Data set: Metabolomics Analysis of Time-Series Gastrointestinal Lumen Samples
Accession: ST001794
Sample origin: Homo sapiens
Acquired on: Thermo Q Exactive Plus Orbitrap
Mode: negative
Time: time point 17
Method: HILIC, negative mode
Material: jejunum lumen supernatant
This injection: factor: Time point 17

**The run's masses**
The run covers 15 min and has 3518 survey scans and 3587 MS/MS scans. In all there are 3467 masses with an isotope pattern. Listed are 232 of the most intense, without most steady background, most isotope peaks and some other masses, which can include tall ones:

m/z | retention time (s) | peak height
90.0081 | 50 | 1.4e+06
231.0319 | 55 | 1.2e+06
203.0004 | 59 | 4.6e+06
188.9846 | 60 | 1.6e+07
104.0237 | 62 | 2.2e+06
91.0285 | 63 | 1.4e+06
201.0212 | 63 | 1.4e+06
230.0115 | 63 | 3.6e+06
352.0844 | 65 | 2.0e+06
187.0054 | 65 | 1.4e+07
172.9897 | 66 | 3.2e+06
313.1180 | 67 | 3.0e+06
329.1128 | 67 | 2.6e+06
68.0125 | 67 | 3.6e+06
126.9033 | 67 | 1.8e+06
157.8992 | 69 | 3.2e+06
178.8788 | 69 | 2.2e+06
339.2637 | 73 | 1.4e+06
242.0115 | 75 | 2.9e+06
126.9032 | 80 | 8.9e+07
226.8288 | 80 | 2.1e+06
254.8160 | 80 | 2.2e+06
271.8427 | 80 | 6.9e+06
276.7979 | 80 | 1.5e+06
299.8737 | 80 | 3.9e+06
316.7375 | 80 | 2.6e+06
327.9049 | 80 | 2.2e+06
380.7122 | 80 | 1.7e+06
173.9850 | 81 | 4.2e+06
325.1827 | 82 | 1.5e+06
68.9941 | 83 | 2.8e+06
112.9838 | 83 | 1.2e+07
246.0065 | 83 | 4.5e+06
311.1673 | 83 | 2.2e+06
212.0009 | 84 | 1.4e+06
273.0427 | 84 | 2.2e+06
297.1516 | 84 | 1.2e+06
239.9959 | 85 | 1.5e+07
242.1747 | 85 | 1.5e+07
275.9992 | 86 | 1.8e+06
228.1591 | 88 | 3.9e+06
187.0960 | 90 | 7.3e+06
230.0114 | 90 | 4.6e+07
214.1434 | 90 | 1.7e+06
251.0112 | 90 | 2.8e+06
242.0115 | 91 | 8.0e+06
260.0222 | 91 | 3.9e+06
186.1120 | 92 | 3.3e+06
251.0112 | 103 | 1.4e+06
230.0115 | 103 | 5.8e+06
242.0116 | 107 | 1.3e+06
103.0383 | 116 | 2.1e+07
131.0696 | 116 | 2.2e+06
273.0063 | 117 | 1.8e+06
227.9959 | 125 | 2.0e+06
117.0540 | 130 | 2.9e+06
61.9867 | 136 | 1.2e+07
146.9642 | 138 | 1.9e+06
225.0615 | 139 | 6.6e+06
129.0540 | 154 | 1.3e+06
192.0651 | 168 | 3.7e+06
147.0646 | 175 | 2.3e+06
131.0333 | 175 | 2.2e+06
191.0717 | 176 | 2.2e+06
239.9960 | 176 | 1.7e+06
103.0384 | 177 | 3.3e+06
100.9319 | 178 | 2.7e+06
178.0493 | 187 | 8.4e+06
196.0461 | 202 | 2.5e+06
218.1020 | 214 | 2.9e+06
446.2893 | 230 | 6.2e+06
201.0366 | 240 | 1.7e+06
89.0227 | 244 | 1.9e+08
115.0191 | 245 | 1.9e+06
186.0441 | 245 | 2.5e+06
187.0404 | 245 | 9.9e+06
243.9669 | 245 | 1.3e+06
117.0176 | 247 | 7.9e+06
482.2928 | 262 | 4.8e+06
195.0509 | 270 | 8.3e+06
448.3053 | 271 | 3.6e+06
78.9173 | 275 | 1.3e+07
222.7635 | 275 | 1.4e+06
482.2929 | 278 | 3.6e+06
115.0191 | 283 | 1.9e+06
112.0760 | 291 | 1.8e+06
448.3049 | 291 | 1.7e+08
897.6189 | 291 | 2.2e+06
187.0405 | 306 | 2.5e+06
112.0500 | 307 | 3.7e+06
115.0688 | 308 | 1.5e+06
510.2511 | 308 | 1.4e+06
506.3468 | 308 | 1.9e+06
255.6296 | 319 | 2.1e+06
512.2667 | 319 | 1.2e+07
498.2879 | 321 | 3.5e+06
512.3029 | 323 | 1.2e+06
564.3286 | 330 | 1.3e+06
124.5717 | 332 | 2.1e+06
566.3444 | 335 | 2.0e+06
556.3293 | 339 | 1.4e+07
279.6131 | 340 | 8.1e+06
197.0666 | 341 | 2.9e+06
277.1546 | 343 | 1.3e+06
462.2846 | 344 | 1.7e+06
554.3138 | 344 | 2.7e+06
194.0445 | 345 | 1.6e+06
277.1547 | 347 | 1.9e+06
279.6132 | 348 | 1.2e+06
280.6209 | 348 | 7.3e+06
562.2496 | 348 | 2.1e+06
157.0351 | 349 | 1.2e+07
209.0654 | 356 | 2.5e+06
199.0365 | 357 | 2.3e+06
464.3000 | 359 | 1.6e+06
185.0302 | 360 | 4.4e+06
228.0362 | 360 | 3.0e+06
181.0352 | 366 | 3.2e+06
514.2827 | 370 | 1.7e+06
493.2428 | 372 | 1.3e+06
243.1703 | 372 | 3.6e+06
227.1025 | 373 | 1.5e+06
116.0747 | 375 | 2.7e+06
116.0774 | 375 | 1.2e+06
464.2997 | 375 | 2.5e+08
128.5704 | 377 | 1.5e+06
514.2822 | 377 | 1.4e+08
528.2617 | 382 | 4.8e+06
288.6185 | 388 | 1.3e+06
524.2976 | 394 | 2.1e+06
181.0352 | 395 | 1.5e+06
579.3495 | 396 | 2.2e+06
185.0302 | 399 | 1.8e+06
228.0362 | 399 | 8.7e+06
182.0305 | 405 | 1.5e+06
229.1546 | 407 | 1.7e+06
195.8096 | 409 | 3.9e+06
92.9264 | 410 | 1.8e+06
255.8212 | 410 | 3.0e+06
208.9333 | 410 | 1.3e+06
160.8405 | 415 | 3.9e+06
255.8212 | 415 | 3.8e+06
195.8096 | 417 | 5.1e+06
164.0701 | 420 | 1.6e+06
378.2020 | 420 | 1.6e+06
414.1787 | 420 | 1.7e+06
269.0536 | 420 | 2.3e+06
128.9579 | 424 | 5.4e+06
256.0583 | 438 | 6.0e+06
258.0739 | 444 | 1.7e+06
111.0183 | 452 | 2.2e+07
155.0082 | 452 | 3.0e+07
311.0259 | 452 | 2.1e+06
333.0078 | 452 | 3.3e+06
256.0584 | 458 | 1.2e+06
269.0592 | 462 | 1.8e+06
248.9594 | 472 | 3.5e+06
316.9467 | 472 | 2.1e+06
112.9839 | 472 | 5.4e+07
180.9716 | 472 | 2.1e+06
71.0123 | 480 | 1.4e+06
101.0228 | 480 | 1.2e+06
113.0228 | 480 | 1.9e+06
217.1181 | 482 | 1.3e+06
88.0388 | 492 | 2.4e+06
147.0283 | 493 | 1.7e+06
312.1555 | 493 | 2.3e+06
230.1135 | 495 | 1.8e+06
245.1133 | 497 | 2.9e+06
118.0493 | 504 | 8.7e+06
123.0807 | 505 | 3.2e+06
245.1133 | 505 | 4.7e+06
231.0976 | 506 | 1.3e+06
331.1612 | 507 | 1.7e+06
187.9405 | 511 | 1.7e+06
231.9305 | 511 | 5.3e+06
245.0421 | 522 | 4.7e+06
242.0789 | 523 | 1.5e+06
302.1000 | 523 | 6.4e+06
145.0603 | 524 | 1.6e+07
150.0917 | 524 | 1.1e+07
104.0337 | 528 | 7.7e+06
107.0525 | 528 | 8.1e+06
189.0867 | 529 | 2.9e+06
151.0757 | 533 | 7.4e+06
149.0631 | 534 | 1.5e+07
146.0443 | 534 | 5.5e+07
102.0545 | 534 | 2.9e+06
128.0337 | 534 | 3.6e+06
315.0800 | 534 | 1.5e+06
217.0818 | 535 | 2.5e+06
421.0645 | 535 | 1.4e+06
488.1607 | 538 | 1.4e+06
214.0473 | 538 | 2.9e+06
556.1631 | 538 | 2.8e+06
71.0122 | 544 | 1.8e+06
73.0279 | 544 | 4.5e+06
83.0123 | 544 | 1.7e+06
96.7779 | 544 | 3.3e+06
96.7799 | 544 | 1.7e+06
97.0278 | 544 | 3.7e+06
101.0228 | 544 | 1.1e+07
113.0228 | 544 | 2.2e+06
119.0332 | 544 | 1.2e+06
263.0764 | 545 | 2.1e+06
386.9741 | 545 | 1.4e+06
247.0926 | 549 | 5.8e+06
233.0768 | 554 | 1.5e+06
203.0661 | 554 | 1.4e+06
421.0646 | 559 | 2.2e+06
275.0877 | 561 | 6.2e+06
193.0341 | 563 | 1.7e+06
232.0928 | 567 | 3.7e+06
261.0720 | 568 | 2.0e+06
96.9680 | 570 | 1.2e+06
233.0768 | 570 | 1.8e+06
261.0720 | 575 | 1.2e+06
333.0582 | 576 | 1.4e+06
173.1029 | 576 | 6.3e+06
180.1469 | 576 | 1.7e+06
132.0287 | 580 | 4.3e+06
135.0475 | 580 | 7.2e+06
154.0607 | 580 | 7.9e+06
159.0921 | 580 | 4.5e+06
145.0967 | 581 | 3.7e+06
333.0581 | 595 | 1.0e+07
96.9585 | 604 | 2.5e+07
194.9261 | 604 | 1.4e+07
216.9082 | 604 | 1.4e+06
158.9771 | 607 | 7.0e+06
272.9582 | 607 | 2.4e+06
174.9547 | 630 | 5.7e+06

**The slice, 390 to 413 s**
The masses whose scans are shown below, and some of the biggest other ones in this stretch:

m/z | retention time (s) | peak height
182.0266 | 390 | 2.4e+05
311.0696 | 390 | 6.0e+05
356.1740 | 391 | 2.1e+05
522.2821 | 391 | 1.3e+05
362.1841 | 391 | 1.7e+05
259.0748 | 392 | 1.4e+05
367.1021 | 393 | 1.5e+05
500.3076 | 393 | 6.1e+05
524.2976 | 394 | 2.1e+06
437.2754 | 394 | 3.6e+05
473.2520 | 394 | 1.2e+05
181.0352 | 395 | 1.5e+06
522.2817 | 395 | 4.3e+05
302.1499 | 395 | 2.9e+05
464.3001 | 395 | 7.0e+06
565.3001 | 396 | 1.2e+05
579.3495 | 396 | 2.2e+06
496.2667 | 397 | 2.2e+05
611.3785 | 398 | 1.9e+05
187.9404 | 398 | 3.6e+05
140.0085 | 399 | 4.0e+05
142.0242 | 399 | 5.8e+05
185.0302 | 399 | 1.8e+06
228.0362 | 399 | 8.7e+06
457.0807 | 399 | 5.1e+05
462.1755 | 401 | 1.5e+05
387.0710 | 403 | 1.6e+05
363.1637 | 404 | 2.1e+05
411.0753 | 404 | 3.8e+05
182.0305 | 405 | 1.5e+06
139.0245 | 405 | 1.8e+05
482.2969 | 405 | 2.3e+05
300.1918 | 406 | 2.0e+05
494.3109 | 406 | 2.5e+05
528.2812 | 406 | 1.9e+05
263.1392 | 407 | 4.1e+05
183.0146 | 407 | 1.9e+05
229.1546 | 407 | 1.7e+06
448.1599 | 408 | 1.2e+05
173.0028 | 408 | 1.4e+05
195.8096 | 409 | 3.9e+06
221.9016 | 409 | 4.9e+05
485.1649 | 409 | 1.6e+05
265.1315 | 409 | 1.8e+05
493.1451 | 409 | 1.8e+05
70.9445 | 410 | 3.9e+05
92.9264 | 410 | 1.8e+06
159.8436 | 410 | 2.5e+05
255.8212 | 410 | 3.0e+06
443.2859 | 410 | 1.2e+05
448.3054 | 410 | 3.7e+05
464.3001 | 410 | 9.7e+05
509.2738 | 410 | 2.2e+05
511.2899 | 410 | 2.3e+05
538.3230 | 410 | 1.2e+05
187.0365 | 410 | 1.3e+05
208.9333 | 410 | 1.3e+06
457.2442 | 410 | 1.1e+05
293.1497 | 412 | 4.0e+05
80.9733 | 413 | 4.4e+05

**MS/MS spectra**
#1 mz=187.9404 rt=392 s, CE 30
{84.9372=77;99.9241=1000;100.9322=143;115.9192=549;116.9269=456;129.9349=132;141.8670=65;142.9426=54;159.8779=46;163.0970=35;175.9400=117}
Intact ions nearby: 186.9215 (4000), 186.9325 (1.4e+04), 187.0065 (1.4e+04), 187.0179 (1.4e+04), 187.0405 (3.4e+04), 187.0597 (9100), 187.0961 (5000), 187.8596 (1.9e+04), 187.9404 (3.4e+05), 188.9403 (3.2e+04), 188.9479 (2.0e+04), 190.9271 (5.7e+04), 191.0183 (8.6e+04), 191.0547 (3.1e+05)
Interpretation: Reads as inorganic or metal-containing ion.

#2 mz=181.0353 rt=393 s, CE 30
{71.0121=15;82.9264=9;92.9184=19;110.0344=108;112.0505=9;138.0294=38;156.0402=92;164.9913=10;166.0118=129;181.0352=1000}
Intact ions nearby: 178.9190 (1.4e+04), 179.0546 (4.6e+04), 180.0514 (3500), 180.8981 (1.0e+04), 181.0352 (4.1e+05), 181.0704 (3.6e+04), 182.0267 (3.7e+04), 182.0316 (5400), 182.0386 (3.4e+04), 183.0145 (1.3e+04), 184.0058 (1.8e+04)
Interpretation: C6H5N4O3-; most likely C6H6N4O3 as [M-H]-. No structure assigned. Likely class: Imidazopyrimidines.

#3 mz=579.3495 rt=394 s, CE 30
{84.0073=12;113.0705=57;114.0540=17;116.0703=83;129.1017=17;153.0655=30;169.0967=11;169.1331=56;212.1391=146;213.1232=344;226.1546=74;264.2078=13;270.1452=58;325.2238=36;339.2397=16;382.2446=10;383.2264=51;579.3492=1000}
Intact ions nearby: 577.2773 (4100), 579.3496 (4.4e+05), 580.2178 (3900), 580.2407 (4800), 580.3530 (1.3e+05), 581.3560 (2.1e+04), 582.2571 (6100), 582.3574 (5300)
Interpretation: [M-H]- of C28H48N6O7; a weak lead is CC(C)CC(NC(=O)C(NC(=O)C1CCCN1)C(C)C)C(=O)NCC(=O)N1CCCC1C(=O)NC(C(=O)O)C(C)C or something close to it. Likely class: Polypeptides.
Possible structures for C28H48N6O7 [M-H]- (probability):
  CC(C)CC(NC(=O)C(NC(=O)C1CCCN1)C(C)C)C(=O)NCC(=O)N1CCCC1C(=O)NC(C(=O)O)C(C)C: 0.28
  CCC(C)C(NC(=O)C(NC(=O)C1CCCN1)C(C)C)C(=O)NCC(=O)N1CCCC1C(=O)NC(C(=O)O)C(C)C (in silico): 0.03
  something else: 0.69

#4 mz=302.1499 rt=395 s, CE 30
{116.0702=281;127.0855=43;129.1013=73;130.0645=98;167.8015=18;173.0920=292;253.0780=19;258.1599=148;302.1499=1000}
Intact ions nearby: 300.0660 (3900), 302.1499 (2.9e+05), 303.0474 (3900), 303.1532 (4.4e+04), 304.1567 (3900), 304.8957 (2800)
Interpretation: Likely tryptophylvaline, CC(C)C(NC(=O)C(N)Cc1c[nH]c2ccccc12)C(=O)O or a close isomer (C16H21N3O3, [M-H]-). Likely class: Carboxylic acids and derivatives.

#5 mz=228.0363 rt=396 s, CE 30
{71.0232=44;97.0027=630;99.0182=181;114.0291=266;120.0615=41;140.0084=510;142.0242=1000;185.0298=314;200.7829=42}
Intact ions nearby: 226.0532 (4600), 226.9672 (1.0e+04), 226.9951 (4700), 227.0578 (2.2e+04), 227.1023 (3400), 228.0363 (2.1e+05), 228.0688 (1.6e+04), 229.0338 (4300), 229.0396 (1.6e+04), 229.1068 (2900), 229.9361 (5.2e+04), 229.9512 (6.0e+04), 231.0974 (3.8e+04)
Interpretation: Best ion formula, uncertain: C6H6N5O5-.

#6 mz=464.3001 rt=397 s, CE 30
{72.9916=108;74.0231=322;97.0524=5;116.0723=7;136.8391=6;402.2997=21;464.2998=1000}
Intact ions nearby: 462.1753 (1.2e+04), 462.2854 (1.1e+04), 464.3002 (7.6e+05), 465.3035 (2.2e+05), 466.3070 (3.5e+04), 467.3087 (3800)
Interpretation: Peaks explained: 74.0231 C2H4NO2-, 72.9916 C2HO3-. Tentatively glycocholic acid, CC(CCC(=O)NCC(=O)O)C1CCC2C3C(O)CC4CC(O)CCC4(C)C3CC(O)C12C (C26H43NO6, [M-H]-). Likely class: Steroids and steroid derivatives.
Possible structures for C26H43NO6 [M-H]- (probability):
  glycocholic acid, CC(CCC(=O)NCC(=O)O)C1CCC2C3C(O)CC4CC(O)CCC4(C)C3CC(O)C12C: 0.60
  glycohyocholic acid, CC(CCC(=O)NCC(=O)O)C1CCC2C3C(O)C(O)C4CC(O)CCC4(C)C3CCC12C: 0.04
  something else: 0.36

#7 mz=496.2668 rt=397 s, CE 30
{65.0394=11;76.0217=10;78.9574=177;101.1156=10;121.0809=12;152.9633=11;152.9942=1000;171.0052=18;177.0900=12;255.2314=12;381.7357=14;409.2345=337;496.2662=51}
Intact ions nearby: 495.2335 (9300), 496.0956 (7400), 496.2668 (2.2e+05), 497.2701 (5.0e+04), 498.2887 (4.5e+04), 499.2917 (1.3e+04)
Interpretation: Assigned product ions: 152.9942 C3H6O5P-, 78.9574 O3P-. Probably LPS 16:0, C22H44NO9P, as [M-H]-.

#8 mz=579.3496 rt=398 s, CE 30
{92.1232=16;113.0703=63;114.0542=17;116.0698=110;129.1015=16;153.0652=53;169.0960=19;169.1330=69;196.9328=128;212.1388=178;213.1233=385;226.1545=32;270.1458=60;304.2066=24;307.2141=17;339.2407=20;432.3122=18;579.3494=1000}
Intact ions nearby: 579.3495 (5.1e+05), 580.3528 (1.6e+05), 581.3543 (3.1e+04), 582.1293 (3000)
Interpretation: Fragments: 213.1233 C10H17N2O3-, 212.1388 C10H18N3O2-. [M-H]- of C28H48N6O7; a weak lead is CC(C)CC(NC(=O)C(NC(=O)C1CCCN1)C(C)C)C(=O)NCC(=O)N1CCCC1C(=O)NC(C(=O)O)C(C)C or something close to it. Likely class: Polypeptides.
Possible structures for C28H48N6O7 [M-H]- (probability):
  CC(C)CC(NC(=O)C(NC(=O)C1CCCN1)C(C)C)C(=O)NCC(=O)N1CCCC1C(=O)NC(C(=O)O)C(C)C: 0.28
  CCC(C)C(NC(=O)C(NC(=O)C1CCCN1)C(C)C)C(=O)NCC(=O)N1CCCC1C(=O)NC(C(=O)O)C(C)C (in silico): 0.03
  something else: 0.69

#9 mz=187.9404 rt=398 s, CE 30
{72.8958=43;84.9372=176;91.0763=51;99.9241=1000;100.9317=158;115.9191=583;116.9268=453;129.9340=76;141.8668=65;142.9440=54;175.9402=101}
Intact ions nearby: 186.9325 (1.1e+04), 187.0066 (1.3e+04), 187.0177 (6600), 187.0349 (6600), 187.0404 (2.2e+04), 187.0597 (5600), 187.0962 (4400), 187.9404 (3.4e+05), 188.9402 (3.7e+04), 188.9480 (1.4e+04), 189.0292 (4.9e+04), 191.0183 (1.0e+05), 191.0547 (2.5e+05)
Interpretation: Reads as inorganic or metal-containing ion.

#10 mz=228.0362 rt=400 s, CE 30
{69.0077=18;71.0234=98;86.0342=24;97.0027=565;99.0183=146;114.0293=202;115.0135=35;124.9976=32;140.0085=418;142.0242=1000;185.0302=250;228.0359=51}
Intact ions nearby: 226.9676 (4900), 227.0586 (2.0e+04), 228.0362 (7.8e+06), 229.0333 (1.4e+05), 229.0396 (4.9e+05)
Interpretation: Best ion formula, uncertain: C6H6N5O5-.

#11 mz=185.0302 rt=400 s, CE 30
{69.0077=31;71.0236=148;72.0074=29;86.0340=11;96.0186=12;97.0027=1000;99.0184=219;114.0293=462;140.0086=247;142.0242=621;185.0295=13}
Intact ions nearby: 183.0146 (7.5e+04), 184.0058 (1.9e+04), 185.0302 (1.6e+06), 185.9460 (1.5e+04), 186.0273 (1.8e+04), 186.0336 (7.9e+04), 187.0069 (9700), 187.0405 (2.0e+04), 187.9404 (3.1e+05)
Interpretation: Appears at about the same time as scan 5, which has this ion among its fragments, so it may be a piece formed before the scan. Without that clue: Assigned ions: 142.0242 C4H4N3O3-, 97.0027 C3HN2O2-. Best ion formula, uncertain: C5H5N4O4-.

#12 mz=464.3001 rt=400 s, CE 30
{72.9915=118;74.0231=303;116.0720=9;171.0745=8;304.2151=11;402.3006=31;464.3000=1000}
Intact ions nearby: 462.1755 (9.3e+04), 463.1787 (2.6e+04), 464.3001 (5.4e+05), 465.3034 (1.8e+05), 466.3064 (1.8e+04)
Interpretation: Tentatively glycocholic acid, CC(CCC(=O)NCC(=O)O)C1CCC2C3C(O)CC4CC(O)CCC4(C)C3CC(O)C12C (C26H43NO6, [M-H]-). Likely class: Steroids and steroid derivatives.
Possible structures for C26H43NO6 [M-H]- (probability):
  glycocholic acid, CC(CCC(=O)NCC(=O)O)C1CCC2C3C(O)CC4CC(O)CCC4(C)C3CC(O)C12C: 0.60
  glycohyocholic acid, CC(CCC(=O)NCC(=O)O)C1CCC2C3C(O)C(O)C4CC(O)CCC4(C)C3CCC12C: 0.04
  something else: 0.36

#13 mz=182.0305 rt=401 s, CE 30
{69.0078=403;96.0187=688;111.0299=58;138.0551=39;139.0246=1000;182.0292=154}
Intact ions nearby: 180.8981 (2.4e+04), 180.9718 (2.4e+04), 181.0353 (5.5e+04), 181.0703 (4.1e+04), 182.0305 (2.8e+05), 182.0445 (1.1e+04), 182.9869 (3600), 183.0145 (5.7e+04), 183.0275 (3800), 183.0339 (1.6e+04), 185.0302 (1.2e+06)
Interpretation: Fragment formulas: 139.0246 C4H3N4O2-, 96.0187 C3H2N3O-. C5H4N5O3-; most likely C5H5N5O3 as [M-H]-. No structure assigned.
Possible structures for C5H5N5O3 [M-H]- (probability):
  Spiroiminodihydantoin, NC1=NC2(NC(=O)NC2=O)C(=O)N1: 0.21
  5-amino-3,7-dihydropurine-2,6,8-trione, NC12NC(=O)N=C1NC(=O)NC2=O: 0.09
  2-amino-4-hydroxy-1,9-dihydropurine-6,8-dione, NC1=NC2(O)NC(=O)N=C2C(=O)N1: 0.06
  something else: 0.64

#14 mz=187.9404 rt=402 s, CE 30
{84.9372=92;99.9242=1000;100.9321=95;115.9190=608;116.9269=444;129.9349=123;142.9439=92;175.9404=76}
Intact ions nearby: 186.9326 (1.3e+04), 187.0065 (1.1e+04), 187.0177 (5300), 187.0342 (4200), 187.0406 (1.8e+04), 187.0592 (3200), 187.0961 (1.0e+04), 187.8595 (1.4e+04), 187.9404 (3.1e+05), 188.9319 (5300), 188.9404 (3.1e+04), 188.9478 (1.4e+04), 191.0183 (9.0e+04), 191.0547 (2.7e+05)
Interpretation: Reads as inorganic or metal-containing ion.

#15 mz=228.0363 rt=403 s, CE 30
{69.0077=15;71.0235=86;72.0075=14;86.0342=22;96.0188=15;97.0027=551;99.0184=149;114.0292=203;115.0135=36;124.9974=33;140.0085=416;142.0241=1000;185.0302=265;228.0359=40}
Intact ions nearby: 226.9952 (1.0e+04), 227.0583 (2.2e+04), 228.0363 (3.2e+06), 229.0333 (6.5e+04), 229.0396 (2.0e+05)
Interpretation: Assigned product ions: 142.0241 C4H4N3O3-, 97.0027 C3HN2O2-. Best ion formula, uncertain: C6H6N5O5-.

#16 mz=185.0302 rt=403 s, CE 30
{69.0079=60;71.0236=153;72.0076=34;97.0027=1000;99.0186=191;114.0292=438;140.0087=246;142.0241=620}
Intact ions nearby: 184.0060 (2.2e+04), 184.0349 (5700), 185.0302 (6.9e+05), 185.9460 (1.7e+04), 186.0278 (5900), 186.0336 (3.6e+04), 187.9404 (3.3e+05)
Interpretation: Appears at about the same time as scan 5, which has this ion among its fragments, so it may be a piece formed before the scan. Going by this scan only: Assigned product ions: 142.0241 C4H4N3O3-, 140.0087 C4H2N3O3-, 114.0292 C3H4N3O2-, 99.0186 C3H3N2O2-, 97.0027 C3HN2O2-, 71.0236 C2H3N2O-. Best ion formula, uncertain: C5H5N4O4-.

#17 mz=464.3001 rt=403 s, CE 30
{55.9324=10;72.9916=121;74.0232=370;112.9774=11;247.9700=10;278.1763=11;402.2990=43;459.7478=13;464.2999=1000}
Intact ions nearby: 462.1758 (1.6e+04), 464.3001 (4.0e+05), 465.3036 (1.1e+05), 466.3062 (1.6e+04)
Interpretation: Fragment formulas: 402.2990 C25H40NO3-, 74.0232 C2H4NO2-, 72.9916 C2HO3-. Tentatively glycocholic acid, CC(CCC(=O)NCC(=O)O)C1CCC2C3C(O)CC4CC(O)CCC4(C)C3CC(O)C12C (C26H43NO6, [M-H]-). Likely class: Steroids and steroid derivatives.
Possible structures for C26H43NO6 [M-H]- (probability):
  glycocholic acid, CC(CCC(=O)NCC(=O)O)C1CCC2C3C(O)CC4CC(O)CCC4(C)C3CC(O)C12C: 0.60
  glycohyocholic acid, CC(CCC(=O)NCC(=O)O)C1CCC2C3C(O)C(O)C4CC(O)CCC4(C)C3CCC12C: 0.04
  something else: 0.36

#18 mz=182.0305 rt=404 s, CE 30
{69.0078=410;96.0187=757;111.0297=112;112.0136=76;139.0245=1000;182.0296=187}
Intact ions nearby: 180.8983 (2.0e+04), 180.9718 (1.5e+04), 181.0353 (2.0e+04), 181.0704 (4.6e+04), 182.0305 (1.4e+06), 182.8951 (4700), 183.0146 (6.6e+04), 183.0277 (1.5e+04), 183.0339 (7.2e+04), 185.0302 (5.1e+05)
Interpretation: C5H4N5O3-; most likely C5H5N5O3 as [M-H]-. No structure assigned.
Possible structures for C5H5N5O3 [M-H]- (probability):
  Spiroiminodihydantoin, NC1=NC2(NC(=O)NC2=O)C(=O)N1: 0.21
  5-amino-3,7-dihydropurine-2,6,8-trione, NC12NC(=O)N=C1NC(=O)NC2=O: 0.09
  2-amino-4-hydroxy-1,9-dihydropurine-6,8-dione, NC1=NC2(O)NC(=O)N=C2C(=O)N1: 0.06
  something else: 0.64

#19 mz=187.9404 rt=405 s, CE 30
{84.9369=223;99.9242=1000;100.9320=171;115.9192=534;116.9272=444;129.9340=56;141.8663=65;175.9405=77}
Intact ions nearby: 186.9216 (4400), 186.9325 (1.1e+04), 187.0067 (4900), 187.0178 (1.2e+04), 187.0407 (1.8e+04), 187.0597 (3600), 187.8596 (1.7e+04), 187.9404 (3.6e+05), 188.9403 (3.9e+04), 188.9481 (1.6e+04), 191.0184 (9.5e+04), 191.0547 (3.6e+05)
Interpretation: Reads as inorganic or metal-containing ion.

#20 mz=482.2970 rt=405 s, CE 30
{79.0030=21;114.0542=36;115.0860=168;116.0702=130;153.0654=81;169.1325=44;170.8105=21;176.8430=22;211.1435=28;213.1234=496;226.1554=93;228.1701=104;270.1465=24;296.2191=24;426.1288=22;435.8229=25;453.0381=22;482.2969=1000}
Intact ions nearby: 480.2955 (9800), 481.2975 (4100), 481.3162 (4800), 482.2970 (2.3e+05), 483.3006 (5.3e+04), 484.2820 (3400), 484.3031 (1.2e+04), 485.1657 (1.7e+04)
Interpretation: Peaks explained: 228.1701 C11H22N3O2-, 213.1234 C10H17N2O3-, 116.0702 C5H10NO2-, 115.0860 C5H11N2O-. C23H40N5O6-; most likely C23H41N5O6 as [M-H]-. No structure assigned. Likely class: Polypeptides.
Possible structures for C23H41N5O6 [M-H]- (probability):
  CC(C)CC(NC(=O)C(N)C(C)C)C(=O)NCC(=O)N1CCCC1C(=O)NC(C(=O)O)C(C)C: 0.14
  CCC(C)C(NC(=O)C(N)C(C)C)C(=O)NCC(=O)N1CCCC1C(=O)NC(C(=O)O)C(C)C (in silico): 0.04
  something else: 0.82

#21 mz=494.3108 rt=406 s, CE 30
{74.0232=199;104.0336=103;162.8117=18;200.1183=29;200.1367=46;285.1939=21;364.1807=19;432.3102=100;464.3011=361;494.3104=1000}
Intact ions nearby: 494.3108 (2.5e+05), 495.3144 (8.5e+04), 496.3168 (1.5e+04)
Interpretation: Fragments: 104.0336 C3H6NO3-, 74.0232 C2H4NO2-. Ion formula C27H44NO7-; adduct and structure open.

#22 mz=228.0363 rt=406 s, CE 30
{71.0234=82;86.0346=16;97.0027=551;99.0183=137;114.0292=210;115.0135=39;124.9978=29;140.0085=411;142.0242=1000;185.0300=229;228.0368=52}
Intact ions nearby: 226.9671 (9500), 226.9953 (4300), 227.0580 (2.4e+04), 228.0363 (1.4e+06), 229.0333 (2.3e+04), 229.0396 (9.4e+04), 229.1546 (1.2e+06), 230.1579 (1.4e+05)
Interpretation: Best ion formula, uncertain: C6H6N5O5-.

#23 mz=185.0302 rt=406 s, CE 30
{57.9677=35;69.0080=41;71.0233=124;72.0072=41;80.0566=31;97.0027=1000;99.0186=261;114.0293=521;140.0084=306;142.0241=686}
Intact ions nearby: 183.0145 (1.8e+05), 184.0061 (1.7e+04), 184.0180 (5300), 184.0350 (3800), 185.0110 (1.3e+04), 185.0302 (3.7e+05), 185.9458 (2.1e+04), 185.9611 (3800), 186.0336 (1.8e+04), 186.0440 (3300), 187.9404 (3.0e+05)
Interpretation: Comes out with scan 5, whose fragments include this mass, so it may be a piece formed before the scan. From this scan alone: Best ion formula, uncertain: C5H5N4O4-.

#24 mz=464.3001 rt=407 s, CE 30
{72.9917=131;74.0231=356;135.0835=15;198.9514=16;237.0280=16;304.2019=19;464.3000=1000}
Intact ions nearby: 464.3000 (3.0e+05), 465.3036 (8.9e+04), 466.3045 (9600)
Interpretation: C26H42NO6-; most likely C26H43NO6 as [M-H]-. No structure assigned. Likely class: Steroids and steroid derivatives. This scan alone may not settle the call.
Possible structures for C26H43NO6 [M-H]- (probability):
  CC(CCC(=O)NCC(=O)O)C1CCC2C3CC(O)C4C(O)CCCC4(C)C3CC(O)C12C: 0.18
  CC(CCC(=O)NCC(=O)O)C1CCC2C3C(O)CC4CC(O)CCC4(C)C3CC(C)C12O: 0.07
  CC(CCC(=O)NCC(=O)O)C1CCC2C3CC(O)C4CC(O)CCC4(C)C3CC(O)C12C: 0.07
  glycohyocholic acid, CC(CCC(=O)NCC(=O)O)C1CCC2C3C(O)C(O)C4CC(O)CCC4(C)C3CCC12C: 0.06
  CC12CCC3C(CCC4CCC(O)C(O)C43C)C1CCC2C(CO)CCC(=O)NCC(=O)O: 0.05
  something else: 0.57

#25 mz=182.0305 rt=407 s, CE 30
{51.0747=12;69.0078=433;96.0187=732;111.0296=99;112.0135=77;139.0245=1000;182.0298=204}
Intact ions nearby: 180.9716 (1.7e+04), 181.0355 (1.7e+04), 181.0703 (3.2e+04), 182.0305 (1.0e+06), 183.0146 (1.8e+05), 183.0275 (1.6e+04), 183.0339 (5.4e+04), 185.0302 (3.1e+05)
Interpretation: Peaks explained: 139.0245 C4H3N4O2-, 112.0135 C3H2N3O2-, 96.0187 C3H2N3O-, 69.0078 C2HN2O-. C5H4N5O3-; most likely C5H5N5O3 as [M-H]-. No structure assigned.
Possible structures for C5H5N5O3 [M-H]- (probability):
  Spiroiminodihydantoin, NC1=NC2(NC(=O)NC2=O)C(=O)N1: 0.21
  5-amino-3,7-dihydropurine-2,6,8-trione, NC12NC(=O)N=C1NC(=O)NC2=O: 0.09
  2-amino-4-hydroxy-1,9-dihydropurine-6,8-dione, NC1=NC2(O)NC(=O)N=C2C(=O)N1: 0.06
  something else: 0.64

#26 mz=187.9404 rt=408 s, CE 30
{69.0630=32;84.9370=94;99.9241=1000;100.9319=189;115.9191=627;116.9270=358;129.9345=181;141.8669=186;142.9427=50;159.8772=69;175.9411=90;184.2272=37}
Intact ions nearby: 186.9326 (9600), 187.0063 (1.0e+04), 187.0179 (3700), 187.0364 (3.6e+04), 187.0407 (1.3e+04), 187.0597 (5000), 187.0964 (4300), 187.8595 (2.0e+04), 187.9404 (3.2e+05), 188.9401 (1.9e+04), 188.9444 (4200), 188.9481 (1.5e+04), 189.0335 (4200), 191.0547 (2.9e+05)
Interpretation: Reads as inorganic or metal-containing ion.

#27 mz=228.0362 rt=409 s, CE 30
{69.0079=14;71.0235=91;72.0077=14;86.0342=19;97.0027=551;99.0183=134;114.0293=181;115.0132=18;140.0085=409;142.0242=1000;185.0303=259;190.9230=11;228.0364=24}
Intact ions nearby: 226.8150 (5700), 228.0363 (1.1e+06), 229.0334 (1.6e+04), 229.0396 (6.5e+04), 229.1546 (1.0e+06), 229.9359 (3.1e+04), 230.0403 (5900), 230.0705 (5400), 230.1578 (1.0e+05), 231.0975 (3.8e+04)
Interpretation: Best ion formula, uncertain: C6H6N5O5-.

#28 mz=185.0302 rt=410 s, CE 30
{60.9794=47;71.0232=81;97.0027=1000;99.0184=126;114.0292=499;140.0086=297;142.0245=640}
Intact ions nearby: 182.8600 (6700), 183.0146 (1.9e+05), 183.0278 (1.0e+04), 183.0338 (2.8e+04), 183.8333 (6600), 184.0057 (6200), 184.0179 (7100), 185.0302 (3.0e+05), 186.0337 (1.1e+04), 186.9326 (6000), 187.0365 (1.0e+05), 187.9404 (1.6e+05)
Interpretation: This mass peaks at the same time as that of scan 5, whose fragments include this mass, so it may be a piece formed before the scan. From this scan alone: Best ion formula, uncertain: C5H5N4O4-.

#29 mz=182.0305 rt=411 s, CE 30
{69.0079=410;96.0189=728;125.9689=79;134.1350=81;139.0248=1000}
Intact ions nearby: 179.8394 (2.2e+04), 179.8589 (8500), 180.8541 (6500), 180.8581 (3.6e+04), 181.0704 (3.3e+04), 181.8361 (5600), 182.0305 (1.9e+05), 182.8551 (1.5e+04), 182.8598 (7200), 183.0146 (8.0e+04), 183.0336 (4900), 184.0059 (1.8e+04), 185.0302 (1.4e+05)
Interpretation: Fragments: 139.0248 C4H3N4O2-, 96.0189 C3H2N3O-, 69.0079 C2HN2O-. C5H4N5O3-; most likely C5H5N5O3 as [M-H]-. No structure assigned.
Possible structures for C5H5N5O3 [M-H]- (probability):
  Spiroiminodihydantoin, NC1=NC2(NC(=O)NC2=O)C(=O)N1: 0.21
  5-amino-3,7-dihydropurine-2,6,8-trione, NC12NC(=O)N=C1NC(=O)NC2=O: 0.09
  2-amino-4-hydroxy-1,9-dihydropurine-6,8-dione, NC1=NC2(O)NC(=O)N=C2C(=O)N1: 0.06
  something else: 0.64

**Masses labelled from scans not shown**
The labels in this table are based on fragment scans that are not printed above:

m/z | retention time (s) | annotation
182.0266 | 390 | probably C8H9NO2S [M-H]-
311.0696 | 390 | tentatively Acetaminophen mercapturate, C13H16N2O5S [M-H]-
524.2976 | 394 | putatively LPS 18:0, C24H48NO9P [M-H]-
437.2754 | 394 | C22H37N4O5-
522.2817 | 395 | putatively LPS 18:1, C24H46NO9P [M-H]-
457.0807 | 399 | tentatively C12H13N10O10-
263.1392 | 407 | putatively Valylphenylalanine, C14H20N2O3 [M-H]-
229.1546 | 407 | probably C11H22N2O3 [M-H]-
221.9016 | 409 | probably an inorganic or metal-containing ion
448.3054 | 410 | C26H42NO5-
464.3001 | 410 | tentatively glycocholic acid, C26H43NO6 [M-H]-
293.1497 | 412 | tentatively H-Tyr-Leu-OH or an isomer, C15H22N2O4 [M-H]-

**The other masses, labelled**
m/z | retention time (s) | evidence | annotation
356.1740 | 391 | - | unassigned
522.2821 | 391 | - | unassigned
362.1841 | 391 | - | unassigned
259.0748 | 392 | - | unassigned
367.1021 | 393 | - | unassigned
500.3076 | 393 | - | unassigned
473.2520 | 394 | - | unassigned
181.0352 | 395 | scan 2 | probably C6H6N4O3 [M-H]-
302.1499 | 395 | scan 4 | likely tryptophylvaline or an isomer, C16H21N3O3 [M-H]-
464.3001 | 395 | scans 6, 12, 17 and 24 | tentatively glycocholic acid, C26H43NO6 [M-H]-
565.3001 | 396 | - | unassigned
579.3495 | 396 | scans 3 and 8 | tentatively CC(C)CC(NC(=O)C(NC(=O)C1CCCN1)C(C)C)C(=O)NCC(=O)N1CCCC1C(=O)NC(C(=O)O)C(C)C or an isomer, C28H48N6O7 [M-H]-
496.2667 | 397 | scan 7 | likely LPS 16:0, C22H44NO9P [M-H]-
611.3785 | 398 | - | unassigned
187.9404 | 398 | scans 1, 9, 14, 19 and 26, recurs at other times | probably an inorganic or metal-containing ion (perhaps background, or a peak's tail)
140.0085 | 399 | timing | probably an in-source fragment of the molecule that gives 228.0362 (tentatively C6H6N5O5-)
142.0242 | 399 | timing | probably an in-source fragment of the molecule that gives 228.0362 (tentatively C6H6N5O5-)
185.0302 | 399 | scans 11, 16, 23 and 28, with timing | C5H5N4O4-, probably an in-source fragment of the molecule that gives 228.0362 (tentatively C6H6N5O5-)
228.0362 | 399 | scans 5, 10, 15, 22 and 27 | tentatively C6H6N5O5-
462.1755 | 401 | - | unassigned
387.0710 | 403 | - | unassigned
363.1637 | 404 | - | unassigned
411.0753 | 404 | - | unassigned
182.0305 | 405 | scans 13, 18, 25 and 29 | probably C5H5N5O3 [M-H]-
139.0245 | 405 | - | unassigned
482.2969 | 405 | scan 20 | probably C23H41N5O6 [M-H]-
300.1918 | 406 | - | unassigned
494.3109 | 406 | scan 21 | probably C27H44NO7-
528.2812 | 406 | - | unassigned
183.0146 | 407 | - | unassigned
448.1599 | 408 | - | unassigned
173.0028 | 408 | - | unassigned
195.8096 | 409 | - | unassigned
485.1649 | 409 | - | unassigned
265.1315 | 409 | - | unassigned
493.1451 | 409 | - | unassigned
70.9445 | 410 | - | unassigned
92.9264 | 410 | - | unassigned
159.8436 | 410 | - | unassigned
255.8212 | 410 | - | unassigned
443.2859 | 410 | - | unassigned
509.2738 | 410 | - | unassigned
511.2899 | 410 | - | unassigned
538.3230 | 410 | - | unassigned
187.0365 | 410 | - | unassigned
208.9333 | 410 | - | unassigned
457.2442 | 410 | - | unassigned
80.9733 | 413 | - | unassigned